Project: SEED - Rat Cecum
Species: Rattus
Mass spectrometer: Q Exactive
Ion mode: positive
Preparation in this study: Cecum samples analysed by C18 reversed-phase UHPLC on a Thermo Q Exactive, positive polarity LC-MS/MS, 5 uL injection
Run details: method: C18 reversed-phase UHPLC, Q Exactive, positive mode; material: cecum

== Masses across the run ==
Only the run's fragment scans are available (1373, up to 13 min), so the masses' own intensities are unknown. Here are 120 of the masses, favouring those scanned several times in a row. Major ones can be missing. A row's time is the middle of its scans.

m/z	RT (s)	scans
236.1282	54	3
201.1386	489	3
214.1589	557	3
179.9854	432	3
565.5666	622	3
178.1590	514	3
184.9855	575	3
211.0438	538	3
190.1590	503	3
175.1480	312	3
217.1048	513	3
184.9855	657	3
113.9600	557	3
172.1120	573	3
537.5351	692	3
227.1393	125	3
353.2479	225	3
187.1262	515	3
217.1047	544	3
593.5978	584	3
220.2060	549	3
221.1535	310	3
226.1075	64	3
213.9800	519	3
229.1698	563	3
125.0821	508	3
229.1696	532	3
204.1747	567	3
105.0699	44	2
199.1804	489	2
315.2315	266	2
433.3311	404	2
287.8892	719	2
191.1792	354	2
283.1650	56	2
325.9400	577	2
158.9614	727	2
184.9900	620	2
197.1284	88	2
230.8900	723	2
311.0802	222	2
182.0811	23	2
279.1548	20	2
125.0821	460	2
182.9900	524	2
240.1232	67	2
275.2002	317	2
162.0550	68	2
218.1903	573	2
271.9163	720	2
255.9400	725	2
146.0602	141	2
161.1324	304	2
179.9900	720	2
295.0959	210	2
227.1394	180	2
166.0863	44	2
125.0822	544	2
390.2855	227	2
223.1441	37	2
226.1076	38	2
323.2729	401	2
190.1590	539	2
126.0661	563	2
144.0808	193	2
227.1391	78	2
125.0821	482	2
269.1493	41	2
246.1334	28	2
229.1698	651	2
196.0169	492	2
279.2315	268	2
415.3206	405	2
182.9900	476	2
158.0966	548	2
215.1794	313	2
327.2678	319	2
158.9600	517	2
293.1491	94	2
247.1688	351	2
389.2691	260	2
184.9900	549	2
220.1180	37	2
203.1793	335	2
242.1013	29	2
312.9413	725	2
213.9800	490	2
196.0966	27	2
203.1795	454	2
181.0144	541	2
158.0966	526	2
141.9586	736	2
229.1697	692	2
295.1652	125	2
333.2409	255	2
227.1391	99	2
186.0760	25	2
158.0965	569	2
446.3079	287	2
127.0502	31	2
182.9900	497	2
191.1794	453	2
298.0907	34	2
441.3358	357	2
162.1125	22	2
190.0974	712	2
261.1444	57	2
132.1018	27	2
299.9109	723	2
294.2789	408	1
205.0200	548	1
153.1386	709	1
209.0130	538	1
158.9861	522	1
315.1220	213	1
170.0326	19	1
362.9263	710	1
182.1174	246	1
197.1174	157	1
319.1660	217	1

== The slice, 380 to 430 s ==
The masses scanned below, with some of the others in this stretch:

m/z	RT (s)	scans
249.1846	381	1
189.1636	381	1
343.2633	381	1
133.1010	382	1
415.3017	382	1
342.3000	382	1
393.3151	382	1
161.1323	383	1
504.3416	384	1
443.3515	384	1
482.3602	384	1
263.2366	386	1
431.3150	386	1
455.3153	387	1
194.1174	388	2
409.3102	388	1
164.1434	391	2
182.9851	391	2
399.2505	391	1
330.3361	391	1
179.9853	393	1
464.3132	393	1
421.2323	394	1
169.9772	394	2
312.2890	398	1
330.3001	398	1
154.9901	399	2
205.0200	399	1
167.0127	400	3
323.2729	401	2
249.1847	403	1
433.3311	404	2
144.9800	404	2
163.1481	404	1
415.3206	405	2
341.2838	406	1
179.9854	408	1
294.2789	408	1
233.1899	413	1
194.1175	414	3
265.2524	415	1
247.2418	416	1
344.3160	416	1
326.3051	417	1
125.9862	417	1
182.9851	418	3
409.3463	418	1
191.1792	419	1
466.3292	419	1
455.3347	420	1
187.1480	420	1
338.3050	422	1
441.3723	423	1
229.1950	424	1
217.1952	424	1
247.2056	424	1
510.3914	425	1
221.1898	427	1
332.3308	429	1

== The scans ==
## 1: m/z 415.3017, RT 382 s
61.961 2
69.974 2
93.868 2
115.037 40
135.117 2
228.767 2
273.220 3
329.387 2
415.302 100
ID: Best ion formula, uncertain: C21H44NaO6+. This scan alone may not settle the call.

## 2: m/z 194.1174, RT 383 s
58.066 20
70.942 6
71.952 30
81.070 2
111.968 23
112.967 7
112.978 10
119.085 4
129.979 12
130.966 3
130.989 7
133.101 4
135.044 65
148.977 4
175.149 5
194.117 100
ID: Ion C11H16NO2+, likely [M]+ of C11H16NO2; structure open.

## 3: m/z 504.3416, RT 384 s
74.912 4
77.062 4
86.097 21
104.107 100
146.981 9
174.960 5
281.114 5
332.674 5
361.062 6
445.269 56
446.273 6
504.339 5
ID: A weak lead: LPC O-16:0, C24H52NO6P, [M+Na]+.

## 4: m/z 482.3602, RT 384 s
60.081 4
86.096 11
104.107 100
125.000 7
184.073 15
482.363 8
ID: Elutes with scan 3, and together they fit one molecule, C24H52NO6P, as [M+Na]+ there and [M+H]+ here. Lipid LPC O-16:0 (C24H52NO6P, [M+H]+), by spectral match.

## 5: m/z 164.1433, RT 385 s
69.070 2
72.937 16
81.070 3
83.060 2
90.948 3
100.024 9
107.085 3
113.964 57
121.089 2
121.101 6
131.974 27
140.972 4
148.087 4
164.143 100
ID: Reads as inorganic or metal-containing ion. This scan alone may not settle the call.

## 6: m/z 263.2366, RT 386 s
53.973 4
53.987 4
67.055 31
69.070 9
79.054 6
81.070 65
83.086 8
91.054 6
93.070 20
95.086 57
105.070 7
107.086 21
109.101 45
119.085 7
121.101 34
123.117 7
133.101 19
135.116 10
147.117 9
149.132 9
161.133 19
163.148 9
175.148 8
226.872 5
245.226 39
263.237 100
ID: Composition C18H31O+; not identified further. Class: Fatty Acyls.

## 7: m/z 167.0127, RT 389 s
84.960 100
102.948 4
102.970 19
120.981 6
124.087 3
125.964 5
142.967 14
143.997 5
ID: Reads as inorganic or metal-containing ion.

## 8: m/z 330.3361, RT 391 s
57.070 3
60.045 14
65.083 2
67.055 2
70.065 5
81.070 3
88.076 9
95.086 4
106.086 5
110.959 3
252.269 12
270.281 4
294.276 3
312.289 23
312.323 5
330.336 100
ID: Composition C20H44NO2+; not identified further.

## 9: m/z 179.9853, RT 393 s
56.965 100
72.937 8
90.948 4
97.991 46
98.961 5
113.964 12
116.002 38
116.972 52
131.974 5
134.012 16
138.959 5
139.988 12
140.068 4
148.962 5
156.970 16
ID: Reads as inorganic or metal-containing ion.

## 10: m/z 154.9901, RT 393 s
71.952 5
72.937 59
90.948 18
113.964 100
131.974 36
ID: Reads as inorganic or metal-containing ion.

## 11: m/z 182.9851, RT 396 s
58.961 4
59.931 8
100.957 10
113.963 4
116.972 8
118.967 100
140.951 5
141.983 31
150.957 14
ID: Reads as inorganic or metal-containing ion.

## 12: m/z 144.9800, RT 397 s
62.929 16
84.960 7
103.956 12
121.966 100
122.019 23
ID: Reads as inorganic or metal-containing ion.

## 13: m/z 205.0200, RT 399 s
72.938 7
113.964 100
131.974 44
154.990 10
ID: Reads as inorganic or metal-containing ion.

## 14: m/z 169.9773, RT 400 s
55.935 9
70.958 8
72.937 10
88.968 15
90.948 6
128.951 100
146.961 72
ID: Reads as inorganic or metal-containing ion.

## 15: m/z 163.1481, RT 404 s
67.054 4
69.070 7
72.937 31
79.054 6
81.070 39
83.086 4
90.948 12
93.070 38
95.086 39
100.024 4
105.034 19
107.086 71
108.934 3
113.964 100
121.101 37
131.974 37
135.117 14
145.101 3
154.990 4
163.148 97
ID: Composition C12H19+; not identified further.

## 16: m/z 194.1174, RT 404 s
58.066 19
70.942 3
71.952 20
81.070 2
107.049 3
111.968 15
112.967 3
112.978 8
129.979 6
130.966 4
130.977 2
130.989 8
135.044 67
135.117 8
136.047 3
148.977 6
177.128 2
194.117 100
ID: Ion C11H16NO2+, likely [M]+ of C11H16NO2; structure open.
Ranked candidates for C11H16NO2 [M]+:
- (4-carboxyphenyl)methyl-trimethylazanium, C[N+](C)(C)Cc1ccc(C(=O)O)cc1: 0.48
- (3-carboxyphenyl)methyl-trimethylazanium, C[N+](C)(C)Cc1cccc(C(=O)O)c1: 0.03
- not listed: 0.49

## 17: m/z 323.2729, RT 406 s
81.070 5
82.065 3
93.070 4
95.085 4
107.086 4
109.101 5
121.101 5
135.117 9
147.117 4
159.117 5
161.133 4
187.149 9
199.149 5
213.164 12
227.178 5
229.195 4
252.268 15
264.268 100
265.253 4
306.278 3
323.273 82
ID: Best ion formula, uncertain: C24H35+. This scan alone may not settle the call. Some main peaks are unassigned, so the spectrum may be mixed.

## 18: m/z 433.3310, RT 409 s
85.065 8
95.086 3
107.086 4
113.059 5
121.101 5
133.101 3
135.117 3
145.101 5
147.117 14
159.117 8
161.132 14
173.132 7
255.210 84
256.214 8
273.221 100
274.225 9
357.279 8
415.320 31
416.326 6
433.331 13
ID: [M+H]+ of C27H44O4; a weak lead is Barbourgenin, CC1C2C(CC3C4CCC5CC(O)CCC5(C)C4CCC32C)OC12CCC(CO)CO2 or something close to it.

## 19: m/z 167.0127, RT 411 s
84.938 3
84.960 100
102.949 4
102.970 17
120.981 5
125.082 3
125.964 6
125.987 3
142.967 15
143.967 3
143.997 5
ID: Reads as inorganic or metal-containing ion.

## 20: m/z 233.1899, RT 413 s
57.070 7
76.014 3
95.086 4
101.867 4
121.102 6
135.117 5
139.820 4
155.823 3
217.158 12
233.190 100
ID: Ion C16H25O+, likely [M+H]+ of C16H24O; structure open.
Ranked candidates for C16H24O [M+H]+:
- 1-(2,6,6-Trimethyl-2-cyclohexen-1-yl)-1,6-heptadien-3-one, C=CCCC(=O)C=CC1C(C)=CCCC1(C)C: 0.46
- 1-(2,6,6-trimethylcyclohex-2-en-1-yl)hepta-1,5-dien-3-one, CC=CCC(=O)C=CC1C(C)=CCCC1(C)C: 0.19
- 1-(2,6,6-trimethylcyclohex-2-en-1-ylidene)hept-6-en-3-one, C=CCCC(=O)CC=C1C(C)=CCCC1(C)C: 0.05
- not listed: 0.30

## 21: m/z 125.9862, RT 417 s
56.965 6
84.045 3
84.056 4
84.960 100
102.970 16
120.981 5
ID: Likely calcium adduct ion: CaC3H4NO2+.

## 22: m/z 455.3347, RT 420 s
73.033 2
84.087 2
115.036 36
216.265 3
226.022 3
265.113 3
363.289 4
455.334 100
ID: Best ion formula, uncertain: C24H48NaO6+.

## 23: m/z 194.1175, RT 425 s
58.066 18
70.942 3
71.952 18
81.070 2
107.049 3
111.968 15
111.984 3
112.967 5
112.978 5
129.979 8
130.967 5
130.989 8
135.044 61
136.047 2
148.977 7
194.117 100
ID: Ion C11H16NO2+, likely [M]+ of C11H16NO2; structure open.
Ranked candidates for C11H16NO2 [M]+:
- (4-carboxyphenyl)methyl-trimethylazanium, C[N+](C)(C)Cc1ccc(C(=O)O)cc1: 0.48
- (3-carboxyphenyl)methyl-trimethylazanium, C[N+](C)(C)Cc1cccc(C(=O)O)c1: 0.03
- not listed: 0.49

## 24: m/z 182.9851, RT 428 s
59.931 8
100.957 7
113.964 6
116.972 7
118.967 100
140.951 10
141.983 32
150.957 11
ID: Reads as inorganic or metal-containing ion.

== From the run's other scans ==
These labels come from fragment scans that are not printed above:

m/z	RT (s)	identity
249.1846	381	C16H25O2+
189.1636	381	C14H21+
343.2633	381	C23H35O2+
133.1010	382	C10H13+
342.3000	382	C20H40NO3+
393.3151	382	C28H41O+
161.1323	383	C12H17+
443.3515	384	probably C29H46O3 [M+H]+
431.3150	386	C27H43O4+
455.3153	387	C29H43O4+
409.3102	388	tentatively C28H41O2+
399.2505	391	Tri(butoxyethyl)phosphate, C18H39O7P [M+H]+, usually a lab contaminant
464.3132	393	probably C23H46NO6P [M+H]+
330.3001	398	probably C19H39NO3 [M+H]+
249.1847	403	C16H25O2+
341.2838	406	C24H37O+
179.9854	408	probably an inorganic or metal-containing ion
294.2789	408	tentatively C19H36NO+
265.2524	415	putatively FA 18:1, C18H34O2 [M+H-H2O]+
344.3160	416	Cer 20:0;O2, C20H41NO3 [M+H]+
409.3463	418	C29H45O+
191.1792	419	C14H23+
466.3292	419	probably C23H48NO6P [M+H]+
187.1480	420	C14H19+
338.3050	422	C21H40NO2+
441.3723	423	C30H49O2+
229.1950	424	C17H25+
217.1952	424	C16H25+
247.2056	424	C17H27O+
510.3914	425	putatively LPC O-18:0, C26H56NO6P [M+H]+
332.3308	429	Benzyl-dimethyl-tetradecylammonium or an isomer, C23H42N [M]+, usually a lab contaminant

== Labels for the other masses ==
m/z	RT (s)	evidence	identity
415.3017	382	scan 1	tentatively C21H44NaO6+
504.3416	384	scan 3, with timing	probably [M+Na]+ of the molecule that gives 482.3602 (putatively LPC O-16:0)
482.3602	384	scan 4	putatively LPC O-16:0, C24H52NO6P [M+H]+
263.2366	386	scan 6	C18H31O+
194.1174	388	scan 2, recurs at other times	probably C11H16NO2 [M]+ (perhaps background, or a peak's tail)
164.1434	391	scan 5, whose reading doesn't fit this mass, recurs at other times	no label (perhaps background, or a peak's tail)
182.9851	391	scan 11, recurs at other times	probably an inorganic or metal-containing ion (perhaps background, or a peak's tail)
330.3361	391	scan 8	C20H44NO2+
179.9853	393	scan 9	probably an inorganic or metal-containing ion
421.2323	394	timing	probably [M+Na]+ of the molecule that gives 399.2505 (Tri(butoxyethyl)phosphate), usually a lab contaminant
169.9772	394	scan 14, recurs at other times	probably an inorganic or metal-containing ion (perhaps background, or a peak's tail)
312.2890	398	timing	probably [M+H-H2O]+ of the molecule that gives 330.3001 (C19H39NO3)
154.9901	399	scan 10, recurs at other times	probably an inorganic or metal-containing ion (perhaps background, or a peak's tail)
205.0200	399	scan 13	probably an inorganic or metal-containing ion
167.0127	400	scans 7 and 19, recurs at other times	probably an inorganic or metal-containing ion (perhaps background, or a peak's tail)
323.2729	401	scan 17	tentatively C24H35+ (the spectrum may be mixed)
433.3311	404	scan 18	tentatively Barbourgenin or an isomer, C27H44O4 [M+H]+
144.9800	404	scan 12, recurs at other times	probably an inorganic or metal-containing ion (perhaps background, or a peak's tail)
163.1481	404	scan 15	C12H19+
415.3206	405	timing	probably [M+H-H2O]+ of the molecule that gives 433.3311 (tentatively Barbourgenin or an isomer)
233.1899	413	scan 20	probably C16H24O [M+H]+
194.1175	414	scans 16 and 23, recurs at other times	probably C11H16NO2 [M]+ (perhaps background, or a peak's tail)
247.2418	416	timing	probably [M+H-2H2O]+ of the molecule that gives 265.2524 (putatively FA 18:1)
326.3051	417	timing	probably [M+H-H2O]+ of the molecule that gives 344.3160 (Cer 20:0;O2)
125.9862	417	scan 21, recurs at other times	probably a calcium adduct ion (perhaps background, or a peak's tail)
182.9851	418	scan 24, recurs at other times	probably an inorganic or metal-containing ion (perhaps background, or a peak's tail)
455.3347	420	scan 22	tentatively C24H48NaO6+
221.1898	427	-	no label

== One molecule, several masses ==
- At 384 s, 2 masses probably come from one molecule, putatively LPC O-16:0 (C24H52NO6P): 482.3602 [M+H]+ and 504.3416 [M+Na]+.
- At 391 s, 2 masses probably come from one molecule, Tri(butoxyethyl)phosphate (C18H39O7P), usually a lab contaminant: 399.2505 [M+H]+ and 421.2323 [M+Na]+.
- At 398 s, 2 masses probably come from one molecule, C19H39NO3: 330.3001 [M+H]+ and 312.2890 [M+H-H2O]+.
- At 404 s, 2 masses probably come from one molecule, tentatively Barbourgenin or an isomer (C27H44O4): 433.3311 [M+H]+ and 415.3206 [M+H-H2O]+.
- At 415 s, 2 masses probably come from one molecule, putatively FA 18:1 (C18H34O2): 265.2524 [M+H-H2O]+ and 247.2418 [M+H-2H2O]+.
- At 416 s, 2 masses probably come from one molecule, Cer 20:0;O2 (C20H41NO3): 344.3160 [M+H]+ and 326.3051 [M+H-H2O]+.